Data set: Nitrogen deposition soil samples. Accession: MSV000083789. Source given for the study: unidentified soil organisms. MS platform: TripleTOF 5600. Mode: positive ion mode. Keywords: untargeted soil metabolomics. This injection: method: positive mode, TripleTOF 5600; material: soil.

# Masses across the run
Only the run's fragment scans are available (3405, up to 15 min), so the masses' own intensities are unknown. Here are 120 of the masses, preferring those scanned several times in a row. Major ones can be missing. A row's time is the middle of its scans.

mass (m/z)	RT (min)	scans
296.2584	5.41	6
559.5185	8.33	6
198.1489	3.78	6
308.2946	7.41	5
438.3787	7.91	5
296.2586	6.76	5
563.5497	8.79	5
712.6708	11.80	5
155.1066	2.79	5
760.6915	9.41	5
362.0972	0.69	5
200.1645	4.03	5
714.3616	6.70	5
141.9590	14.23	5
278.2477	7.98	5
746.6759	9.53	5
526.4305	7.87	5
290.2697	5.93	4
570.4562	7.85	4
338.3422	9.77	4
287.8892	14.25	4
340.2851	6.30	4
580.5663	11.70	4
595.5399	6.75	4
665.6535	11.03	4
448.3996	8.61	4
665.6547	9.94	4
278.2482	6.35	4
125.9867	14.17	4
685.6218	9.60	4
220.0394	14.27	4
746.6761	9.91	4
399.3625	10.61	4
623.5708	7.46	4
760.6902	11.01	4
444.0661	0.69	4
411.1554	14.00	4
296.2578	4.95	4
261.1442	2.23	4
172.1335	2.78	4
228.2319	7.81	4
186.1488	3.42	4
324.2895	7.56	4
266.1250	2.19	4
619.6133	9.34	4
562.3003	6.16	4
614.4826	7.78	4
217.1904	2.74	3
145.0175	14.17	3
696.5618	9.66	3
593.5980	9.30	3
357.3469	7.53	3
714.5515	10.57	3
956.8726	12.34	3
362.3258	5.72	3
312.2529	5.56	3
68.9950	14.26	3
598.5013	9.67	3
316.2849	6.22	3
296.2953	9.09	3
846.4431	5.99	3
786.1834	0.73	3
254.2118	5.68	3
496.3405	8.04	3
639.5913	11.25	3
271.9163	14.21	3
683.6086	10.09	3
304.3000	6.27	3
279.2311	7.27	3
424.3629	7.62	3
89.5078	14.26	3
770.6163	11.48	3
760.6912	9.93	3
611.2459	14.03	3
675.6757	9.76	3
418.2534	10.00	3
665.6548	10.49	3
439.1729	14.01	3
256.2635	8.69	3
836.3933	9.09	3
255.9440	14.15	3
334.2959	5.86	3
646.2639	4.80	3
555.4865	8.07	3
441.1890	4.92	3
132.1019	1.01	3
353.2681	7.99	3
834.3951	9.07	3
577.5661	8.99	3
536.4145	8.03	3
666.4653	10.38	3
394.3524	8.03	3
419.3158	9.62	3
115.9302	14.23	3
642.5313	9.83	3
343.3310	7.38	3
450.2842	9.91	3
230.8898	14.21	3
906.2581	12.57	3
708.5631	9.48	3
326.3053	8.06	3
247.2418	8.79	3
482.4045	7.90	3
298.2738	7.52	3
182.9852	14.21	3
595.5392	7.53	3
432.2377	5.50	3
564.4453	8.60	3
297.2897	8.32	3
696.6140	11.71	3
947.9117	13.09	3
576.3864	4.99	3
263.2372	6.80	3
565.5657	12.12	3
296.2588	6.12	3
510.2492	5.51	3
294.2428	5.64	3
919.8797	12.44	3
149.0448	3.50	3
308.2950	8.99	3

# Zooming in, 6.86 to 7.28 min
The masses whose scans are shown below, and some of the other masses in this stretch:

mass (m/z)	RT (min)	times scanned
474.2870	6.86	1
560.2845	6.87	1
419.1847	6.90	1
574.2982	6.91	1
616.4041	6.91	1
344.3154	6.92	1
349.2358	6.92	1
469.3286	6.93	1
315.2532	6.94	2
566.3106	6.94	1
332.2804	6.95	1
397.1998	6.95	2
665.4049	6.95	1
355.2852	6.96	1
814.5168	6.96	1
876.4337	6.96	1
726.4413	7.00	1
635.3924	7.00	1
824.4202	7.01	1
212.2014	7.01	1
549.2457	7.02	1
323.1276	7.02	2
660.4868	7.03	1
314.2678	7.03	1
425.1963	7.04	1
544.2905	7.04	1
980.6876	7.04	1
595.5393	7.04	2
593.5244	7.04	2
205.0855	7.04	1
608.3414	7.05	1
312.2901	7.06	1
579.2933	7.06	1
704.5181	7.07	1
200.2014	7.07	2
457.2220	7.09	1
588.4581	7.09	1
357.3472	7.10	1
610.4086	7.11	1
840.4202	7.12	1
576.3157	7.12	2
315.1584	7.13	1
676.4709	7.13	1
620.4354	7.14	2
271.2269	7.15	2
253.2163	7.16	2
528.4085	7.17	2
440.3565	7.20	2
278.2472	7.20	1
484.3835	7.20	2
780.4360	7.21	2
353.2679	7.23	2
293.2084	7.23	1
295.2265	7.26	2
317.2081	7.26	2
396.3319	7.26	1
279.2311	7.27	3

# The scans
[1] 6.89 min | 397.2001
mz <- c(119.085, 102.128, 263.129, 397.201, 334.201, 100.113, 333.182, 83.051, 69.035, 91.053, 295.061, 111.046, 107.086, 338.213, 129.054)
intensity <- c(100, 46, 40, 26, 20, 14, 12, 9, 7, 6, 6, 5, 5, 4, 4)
Ion C24H29O5+, likely [M+H]+ of C24H28O5; structure open. This scan alone may not settle the call. Confidence 0.76.
Assigned peaks: 91.053 C7H7+ | 107.086 C8H11+ | 119.085 C9H11+ | 129.054 C6H9O3+ | 263.129 C15H19O4+ | 333.182 C23H25O2+ (CH2O2 + H2O lost) | 397.201 precursor
Structure candidates for C24H30O6 [M+H-H2O]+, most likely first: 17% Dimethyldibenzylidene sorbitol, Cc1ccc(C2OC3COC(c4ccc(C)c(C)c4)OC3C(C(O)CO)O2)cc1C | 4% Cc1ccc(C)c(C2OC3COC(c4cc(C)ccc4C)OC3C(C(O)CO)O2)c1 | 79% none of these

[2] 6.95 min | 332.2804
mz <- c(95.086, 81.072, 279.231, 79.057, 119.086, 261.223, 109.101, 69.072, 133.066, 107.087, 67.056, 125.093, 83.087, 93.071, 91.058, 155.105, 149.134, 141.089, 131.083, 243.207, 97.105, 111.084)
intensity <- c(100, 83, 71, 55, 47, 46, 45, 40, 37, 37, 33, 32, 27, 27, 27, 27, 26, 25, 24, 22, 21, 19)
Ion C18H38NO4+, likely [M+NH4]+ of C18H34O4; structure open.

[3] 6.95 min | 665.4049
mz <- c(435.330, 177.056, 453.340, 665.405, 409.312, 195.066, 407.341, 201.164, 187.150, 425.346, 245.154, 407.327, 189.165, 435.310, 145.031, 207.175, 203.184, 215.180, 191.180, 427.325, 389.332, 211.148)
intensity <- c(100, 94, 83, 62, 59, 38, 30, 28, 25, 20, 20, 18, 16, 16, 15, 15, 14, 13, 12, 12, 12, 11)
Ion C40H57O8+, likely [M+H]+ of C40H56O8; structure open. Confidence 0.94.
Assigned peaks: 177.056 C10H9O3+ | 189.165 C14H21+ | 191.180 C14H23+ | 195.066 C10H11O4+ | 201.164 C15H21+ | 207.175 C14H23O+ | 211.148 C16H19+ | 215.180 C16H23+ | 245.154 C16H21O2+ | 407.327 C29H43O+ | 435.310 C26H43O5+ | 435.330 C23H47O7+ | 665.405 precursor
Structure candidates for C40H56O8 [M+H]+, most likely first: 8% 3-O-trans-Feruloyleuscaphic acid, COc1cc(C=CC(=O)OC2C(O)CC3(C)C(CCC4(C)C3CC=C3C5C(C(=O)O)(CCC(C)C5(C)O)CCC34C)C2(C)C)ccc1O | 4% COc1cc(C=CC(=O)OCC2(C)C(O)CCC3(C)C2CCC2(C)C3CC=C3C4C(C(=O)O)(CCC(C)C4(C)O)CCC32C)ccc1O | 88% none of these

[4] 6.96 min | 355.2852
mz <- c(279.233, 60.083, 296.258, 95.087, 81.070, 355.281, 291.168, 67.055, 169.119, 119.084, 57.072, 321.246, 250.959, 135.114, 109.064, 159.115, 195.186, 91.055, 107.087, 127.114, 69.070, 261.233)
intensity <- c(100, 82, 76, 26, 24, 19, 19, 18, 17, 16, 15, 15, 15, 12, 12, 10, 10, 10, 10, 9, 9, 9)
Fragments with one fitting formula: 81.070 C6H9+, 69.070 C5H9+, 67.055 C5H7+.

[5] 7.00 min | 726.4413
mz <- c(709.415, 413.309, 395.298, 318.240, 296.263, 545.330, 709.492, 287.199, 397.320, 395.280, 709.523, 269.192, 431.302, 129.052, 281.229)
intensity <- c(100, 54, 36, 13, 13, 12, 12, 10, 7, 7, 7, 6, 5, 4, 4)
Mass differences fit NH3 to 709.415. Ranked ion formulas (unconfirmed): C48H57FN3O2+, score 0.12.

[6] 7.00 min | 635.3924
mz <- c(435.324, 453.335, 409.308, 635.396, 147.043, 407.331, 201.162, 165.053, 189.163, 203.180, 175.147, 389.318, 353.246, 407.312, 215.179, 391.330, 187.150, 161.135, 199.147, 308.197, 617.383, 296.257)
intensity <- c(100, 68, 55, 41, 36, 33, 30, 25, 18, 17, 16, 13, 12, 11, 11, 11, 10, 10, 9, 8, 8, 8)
Ion C39H55O7+, likely [M+H]+ of C39H54O7; structure open. Confidence 0.91.
Assigned peaks: 147.043 C9H7O2+ | 175.147 C13H19+ | 189.163 C14H21+ | 199.147 C15H19+ | 201.162 C15H21+ | 203.180 C15H23+ | 215.179 C16H23+ | 353.246 C24H33O2+ | 389.318 C29H41+ | 407.312 C25H43O4+ | 407.331 C29H43O+ | 409.308 C28H41O2+ | 435.324 C30H43O2+ | 453.335 C30H45O3+ | 617.383 C39H53O6+ (H2O lost) | 635.396 precursor

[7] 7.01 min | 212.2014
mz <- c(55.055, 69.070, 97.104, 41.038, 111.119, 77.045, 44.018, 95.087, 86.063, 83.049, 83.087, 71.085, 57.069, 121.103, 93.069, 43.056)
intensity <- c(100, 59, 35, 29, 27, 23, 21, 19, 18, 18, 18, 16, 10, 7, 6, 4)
Ion formula C13H26NO+; adduct and structure open. Confidence 0.99.
Assigned peaks: 41.038 C3H5+ | 55.055 C4H7+ | 57.069 C4H9+ | 69.070 C5H9+ | 71.085 C5H11+ | 83.049 C5H7O+ | 93.069 C7H9+

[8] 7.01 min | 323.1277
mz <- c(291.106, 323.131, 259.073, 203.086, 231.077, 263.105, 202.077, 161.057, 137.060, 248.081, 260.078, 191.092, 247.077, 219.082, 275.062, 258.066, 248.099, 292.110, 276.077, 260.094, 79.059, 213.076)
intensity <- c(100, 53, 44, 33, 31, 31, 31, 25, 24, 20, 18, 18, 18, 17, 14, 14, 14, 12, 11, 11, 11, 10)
Ion formula C20H19O4+; adduct and structure open.

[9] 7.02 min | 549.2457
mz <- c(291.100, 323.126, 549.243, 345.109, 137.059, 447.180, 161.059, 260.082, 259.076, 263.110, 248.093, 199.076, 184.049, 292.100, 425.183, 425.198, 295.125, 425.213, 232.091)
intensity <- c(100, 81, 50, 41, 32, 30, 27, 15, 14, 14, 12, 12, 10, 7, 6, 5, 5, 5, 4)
[M+Na]+ of C30H38O8, probably COc1cc(C2Oc3c(OC)cc(C=CCOC(=O)CC(C)C)cc3C2COC(=O)CC(C)C)ccc1O. Confidence 0.73.
Assigned peaks: 137.059 C8H9O2+ | 161.059 C10H9O2+ | 199.076 C13H11O2+ | 263.110 C9H20NaO7+ | 345.109 C20H18NaO4+ | 425.198 C25H29O6+ | 549.243 precursor
Structure candidates for C30H38O8 [M+Na]+, most likely first: 73% COc1cc(C2Oc3c(OC)cc(C=CCOC(=O)CC(C)C)cc3C2COC(=O)CC(C)C)ccc1O | 27% none of these

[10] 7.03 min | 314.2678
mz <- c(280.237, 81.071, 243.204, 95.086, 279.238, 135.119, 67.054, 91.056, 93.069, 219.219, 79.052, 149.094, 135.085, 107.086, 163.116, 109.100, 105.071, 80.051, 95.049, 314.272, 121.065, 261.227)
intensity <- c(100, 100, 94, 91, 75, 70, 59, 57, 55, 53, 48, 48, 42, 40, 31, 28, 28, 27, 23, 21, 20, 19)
Tentative composition C18H36NO3+. Some main peaks are unassigned, so the spectrum may be mixed.

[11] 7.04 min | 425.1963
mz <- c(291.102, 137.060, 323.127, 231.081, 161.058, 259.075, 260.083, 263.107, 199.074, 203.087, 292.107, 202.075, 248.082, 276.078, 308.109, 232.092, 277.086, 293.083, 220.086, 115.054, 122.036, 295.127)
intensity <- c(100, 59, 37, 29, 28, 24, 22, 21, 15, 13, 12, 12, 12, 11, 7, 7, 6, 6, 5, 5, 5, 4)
Ion C25H29O6+, likely [M+H]+ of C25H28O6; structure open. Confidence 0.75.
Assigned peaks: 115.054 C9H7+ | 137.060 C8H9O2+ | 161.058 C10H9O2+ | 199.074 C13H11O2+ | 203.087 C16H11+ | 231.081 C17H11O+ | 263.107 C18H15O2+ | 277.086 C18H13O3+ | 291.102 C19H15O3+ | 293.083 C18H13O4+ | 323.127 C20H19O4+
Structure candidates for C25H30O7 [M+H-H2O]+, most likely first: 11% COc1cc(C2Oc3c(OC)cc(C=CCO)cc3C2COC(=O)CC(C)C)ccc1O (in silico) | 89% none of these

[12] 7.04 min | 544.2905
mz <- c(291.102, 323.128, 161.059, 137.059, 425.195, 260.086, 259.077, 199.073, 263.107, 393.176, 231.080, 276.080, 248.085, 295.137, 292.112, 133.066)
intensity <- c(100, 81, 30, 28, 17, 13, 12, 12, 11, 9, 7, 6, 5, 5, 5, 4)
Elutes with scan 9, and the two masses fit one molecule, C30H38O8, as [M+Na]+ there and [M+NH4]+ here. So this ion is probably C30H42NO8+.
Assigned peaks: 133.066 C9H9O+ | 137.059 C8H9O2+ | 161.059 C10H9O2+ | 199.073 C13H11O2+ | 231.080 C17H11O+ | 259.077 C18H11O2+ | 263.107 C18H15O2+ | 291.102 C19H15O3+ | 292.112 C22H14N+ | 295.137 C12H23O8+ | 323.128 C20H19O4+ | 425.195 C25H29O6+
Structure candidates for C30H38O8 [M+NH4]+, most likely first: 49% COc1cc(C2Oc3c(OC)cc(C=CCOC(=O)CC(C)C)cc3C2COC(=O)CC(C)C)ccc1O | 51% none of these

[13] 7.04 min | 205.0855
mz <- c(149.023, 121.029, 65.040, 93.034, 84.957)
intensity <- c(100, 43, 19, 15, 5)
Ion formula C12H13O3+; adduct and structure open. Confidence 1.00.
Assigned peaks: 65.040 C5H5+ | 93.034 C6H5O+ | 121.029 C7H5O2+ (C5H8O lost) | 149.023 C8H5O3+ (C4H8 lost)

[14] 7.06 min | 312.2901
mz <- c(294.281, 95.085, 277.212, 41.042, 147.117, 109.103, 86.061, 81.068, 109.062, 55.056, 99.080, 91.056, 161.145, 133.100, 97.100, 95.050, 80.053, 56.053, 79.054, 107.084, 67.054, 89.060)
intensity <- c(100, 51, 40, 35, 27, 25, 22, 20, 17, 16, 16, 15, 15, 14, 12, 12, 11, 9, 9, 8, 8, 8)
Ion C19H38NO2+, likely [M+H]+ of C19H37NO2; structure open. Confidence 0.73.
Assigned peaks: 67.054 C5H7+ | 79.054 C6H7+ | 86.061 C4H8NO+ | 95.050 C6H7O+ | 95.085 C7H11+ | 97.100 C7H13+ | 99.080 C6H11O+ | 133.100 C10H13+ | 147.117 C11H15+ | 294.281 C19H36NO+ (H2O lost)

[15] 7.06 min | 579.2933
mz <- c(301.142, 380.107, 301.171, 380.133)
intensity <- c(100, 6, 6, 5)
Ion C32H44NaO8+, likely [2M+Na]+ of C16H22O4; structure open. This ion alone may not settle the call. Confidence 0.81.

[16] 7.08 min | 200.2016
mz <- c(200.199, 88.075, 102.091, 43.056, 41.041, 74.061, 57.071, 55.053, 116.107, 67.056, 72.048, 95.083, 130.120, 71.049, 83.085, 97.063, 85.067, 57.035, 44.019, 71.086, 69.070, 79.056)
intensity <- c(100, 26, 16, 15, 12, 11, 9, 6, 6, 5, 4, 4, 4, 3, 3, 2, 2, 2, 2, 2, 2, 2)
[M+H]+ of C12H25NO; a weak lead is Dodecanamide, CCCCCCCCCCCC(N)=O or something close to it. Confidence 0.62.
Assigned peaks: 43.056 C3H7+ | 55.053 C4H7+ | 57.071 C4H9+ | 69.070 C5H9+ | 71.049 C4H7O+ | 71.086 C5H11+ | 74.061 C3H8NO+ | 79.056 C6H7+ | 83.085 C6H11+ | 88.075 C4H10NO+ | 97.063 C6H9O+ | 102.091 C5H12NO+ (C7H14 lost) | 116.107 C6H14NO+ (C6H12 lost) | 200.199 precursor

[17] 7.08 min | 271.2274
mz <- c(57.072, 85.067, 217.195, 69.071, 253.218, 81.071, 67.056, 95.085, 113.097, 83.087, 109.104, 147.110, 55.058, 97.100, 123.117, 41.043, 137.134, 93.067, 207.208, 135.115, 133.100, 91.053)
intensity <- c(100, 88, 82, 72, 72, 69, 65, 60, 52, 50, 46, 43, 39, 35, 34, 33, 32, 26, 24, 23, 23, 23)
Ion C16H31O3+, likely [M+H]+ of C16H30O3; structure open.

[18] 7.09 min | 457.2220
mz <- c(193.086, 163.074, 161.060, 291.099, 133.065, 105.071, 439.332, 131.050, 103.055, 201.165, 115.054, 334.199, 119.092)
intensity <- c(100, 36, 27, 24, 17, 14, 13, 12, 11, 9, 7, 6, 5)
Tentative composition C26H33O7+. Confidence 0.83.
Assigned peaks: 103.055 C8H7+ | 105.071 C8H9+ | 115.054 C9H7+ | 131.050 C9H7O+ | 133.065 C9H9O+ | 161.060 C10H9O2+ | 163.074 C10H11O2+ | 193.086 C11H13O3+ | 201.165 C15H21+

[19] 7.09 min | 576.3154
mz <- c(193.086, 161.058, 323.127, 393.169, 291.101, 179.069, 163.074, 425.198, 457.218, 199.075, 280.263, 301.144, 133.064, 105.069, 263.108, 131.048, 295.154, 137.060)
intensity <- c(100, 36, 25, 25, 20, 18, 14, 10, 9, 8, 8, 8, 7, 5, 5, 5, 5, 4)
Ion C31H46NO9+, likely [M+NH4]+ of C31H42O9; structure open. Confidence 0.99.
Assigned peaks: 105.069 C8H9+ | 131.048 C9H7O+ | 133.064 C9H9O+ | 137.060 C8H9O2+ | 163.074 C10H11O2+ | 179.069 C10H11O3+ | 193.086 C11H13O3+ | 199.075 C13H11O2+ | 263.108 C18H15O2+ | 280.263 C18H34NO+ | 291.101 C19H15O3+ | 295.154 C16H23O5+ | 301.144 C18H21O4+ | 457.218 C26H33O7+
Structure candidates for C31H42O9 [M+NH4]+, most likely first: 13% COc1cc(C(OC)C(COC(=O)CC(C)C)Oc2ccc(C=CCOC(=O)CC(C)C)cc2OC)ccc1O | 87% none of these

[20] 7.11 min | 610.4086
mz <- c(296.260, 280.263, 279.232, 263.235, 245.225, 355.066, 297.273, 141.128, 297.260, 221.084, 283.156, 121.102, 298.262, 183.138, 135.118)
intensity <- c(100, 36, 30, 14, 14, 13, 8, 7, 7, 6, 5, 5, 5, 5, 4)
Ranked ion formulas (unconfirmed): C30H61NO9P+, score 0.32.

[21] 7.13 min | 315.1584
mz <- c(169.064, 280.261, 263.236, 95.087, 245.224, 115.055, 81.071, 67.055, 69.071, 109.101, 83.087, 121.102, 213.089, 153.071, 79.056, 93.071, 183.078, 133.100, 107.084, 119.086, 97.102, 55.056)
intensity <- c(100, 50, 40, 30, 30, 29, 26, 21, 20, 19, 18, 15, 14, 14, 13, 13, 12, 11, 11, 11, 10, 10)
Ion formula C19H23O4+; adduct and structure open. Confidence 0.99.
Assigned peaks: 67.055 C5H7+ | 69.071 C5H9+ | 79.056 C6H7+ | 81.071 C6H9+ | 83.087 C6H11+ | 93.071 C7H9+ | 95.087 C7H11+ | 97.102 C7H13+ | 109.101 C8H13+ | 115.055 C9H7+ | 119.086 C9H11+ | 121.102 C9H13+ | 133.100 C10H13+ | 153.071 C12H9+ | 169.064 C12H9O+ | 213.089 C14H13O2+

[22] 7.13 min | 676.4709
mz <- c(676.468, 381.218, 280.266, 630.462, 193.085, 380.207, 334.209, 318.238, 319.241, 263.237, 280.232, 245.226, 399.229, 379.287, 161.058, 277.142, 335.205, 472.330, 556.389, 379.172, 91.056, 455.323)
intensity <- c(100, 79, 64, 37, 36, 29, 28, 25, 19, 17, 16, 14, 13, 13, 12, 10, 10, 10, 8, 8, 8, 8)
Mass differences fit CH2O2 to 630.462.

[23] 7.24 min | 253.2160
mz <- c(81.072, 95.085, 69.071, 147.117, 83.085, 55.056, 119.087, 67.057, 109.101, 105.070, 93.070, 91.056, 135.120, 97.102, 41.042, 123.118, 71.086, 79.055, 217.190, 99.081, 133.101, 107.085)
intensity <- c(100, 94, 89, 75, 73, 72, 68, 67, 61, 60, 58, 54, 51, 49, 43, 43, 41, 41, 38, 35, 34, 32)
Elutes with scan 17, and together they fit one molecule, C16H30O3, as [M+H]+ there and [M+H-H2O]+ here. The ion is then C16H29O2+.
Assigned peaks: 69.071 C5H9+ | 71.086 C5H11+ | 79.055 C6H7+ | 83.085 C6H11+ | 91.056 C7H7+ | 93.070 C7H9+ | 95.085 C7H11+ | 97.102 C7H13+ | 99.081 C6H11O+ | 105.070 C8H9+ | 107.085 C8H11+ | 109.101 C8H13+ | 119.087 C9H11+ | 133.101 C10H13+

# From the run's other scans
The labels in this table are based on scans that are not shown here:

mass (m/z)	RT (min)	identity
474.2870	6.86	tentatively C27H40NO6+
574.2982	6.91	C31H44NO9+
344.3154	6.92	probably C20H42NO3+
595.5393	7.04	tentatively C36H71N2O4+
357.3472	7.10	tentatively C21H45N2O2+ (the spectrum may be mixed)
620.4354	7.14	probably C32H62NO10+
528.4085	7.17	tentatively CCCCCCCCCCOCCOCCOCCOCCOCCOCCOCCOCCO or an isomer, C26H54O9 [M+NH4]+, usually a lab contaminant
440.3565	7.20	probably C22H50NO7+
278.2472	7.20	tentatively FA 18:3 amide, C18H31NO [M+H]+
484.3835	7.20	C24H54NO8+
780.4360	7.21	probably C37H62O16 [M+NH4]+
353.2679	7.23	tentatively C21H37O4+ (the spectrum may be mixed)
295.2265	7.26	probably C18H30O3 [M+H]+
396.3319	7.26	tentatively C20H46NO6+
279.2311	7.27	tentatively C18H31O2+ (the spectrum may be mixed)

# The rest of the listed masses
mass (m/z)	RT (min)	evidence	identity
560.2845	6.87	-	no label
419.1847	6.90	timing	probably [M+Na]+ of the molecule that gives 397.1998 (C24H28O5)
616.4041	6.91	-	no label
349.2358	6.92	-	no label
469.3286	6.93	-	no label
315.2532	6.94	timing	probably [M+H]+ of the molecule that gives 332.2804 (C18H34O4)
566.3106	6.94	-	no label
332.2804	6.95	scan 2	probably C18H34O4 [M+NH4]+
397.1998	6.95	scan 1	probably C24H28O5 [M+H]+
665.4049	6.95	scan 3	probably C40H56O8 [M+H]+
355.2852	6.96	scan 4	no label
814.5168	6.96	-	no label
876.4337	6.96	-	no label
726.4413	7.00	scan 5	no label
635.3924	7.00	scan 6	probably C39H54O7 [M+H]+
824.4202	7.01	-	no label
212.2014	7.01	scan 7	C13H26NO+
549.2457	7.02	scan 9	likely COc1cc(C2Oc3c(OC)cc(C=CCOC(=O)CC(C)C)cc3C2COC(=O)CC(C)C)ccc1O, C30H38O8 [M+Na]+
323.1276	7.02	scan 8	probably C20H19O4+
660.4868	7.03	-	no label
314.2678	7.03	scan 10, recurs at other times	tentatively C18H36NO3+ (the spectrum may be mixed) (perhaps background, or a peak's tail)
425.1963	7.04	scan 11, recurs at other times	probably C25H28O6 [M+H]+ (perhaps background, or a peak's tail)
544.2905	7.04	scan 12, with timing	probably [M+NH4]+ of the molecule that gives 549.2457 (C30H38O8)
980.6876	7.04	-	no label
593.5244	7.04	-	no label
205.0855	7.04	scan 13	C12H13O3+
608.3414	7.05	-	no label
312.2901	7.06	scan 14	probably C19H37NO2 [M+H]+
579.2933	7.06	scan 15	probably C16H22O4 [2M+Na]+
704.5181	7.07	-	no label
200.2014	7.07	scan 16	tentatively Dodecanamide or an isomer, C12H25NO [M+H]+, usually a lab contaminant
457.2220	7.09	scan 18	tentatively C26H33O7+
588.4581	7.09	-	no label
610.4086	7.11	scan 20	no label
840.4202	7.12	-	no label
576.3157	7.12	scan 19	probably C31H42O9 [M+NH4]+
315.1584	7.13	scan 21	C19H23O4+
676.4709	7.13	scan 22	no label
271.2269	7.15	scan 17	probably C16H30O3 [M+H]+
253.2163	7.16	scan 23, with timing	probably [M+H-H2O]+ of the molecule that gives 271.2269 (C16H30O3)
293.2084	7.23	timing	probably [M+Na]+ of the molecule that gives 271.2269 (C16H30O3)
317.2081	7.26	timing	probably [M+Na]+ of the molecule that gives 295.2265 (C18H30O3)

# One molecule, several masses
- At 6.95 min, 2 masses probably come from one molecule, C18H34O4: 332.2804 [M+NH4]+ and 315.2532 [M+H]+.
- At 6.95 min, 2 masses probably come from one molecule, C24H28O5: 397.1998 [M+H]+ and 419.1847 [M+Na]+.
- At 7.02 min, 2 masses probably come from one molecule, likely COc1cc(C2Oc3c(OC)cc(C=CCOC(=O)CC(C)C)cc3C2COC(=O)CC(C)C)ccc1O (C30H38O8): 549.2457 [M+Na]+ and 544.2905 [M+NH4]+.
- At 7.15 min, 3 masses probably come from one molecule, C16H30O3: 271.2269 [M+H]+, 293.2084 [M+Na]+ and 253.2163 [M+H-H2O]+.
- At 7.26 min, 2 masses probably come from one molecule, C18H30O3: 295.2265 [M+H]+ and 317.2081 [M+Na]+.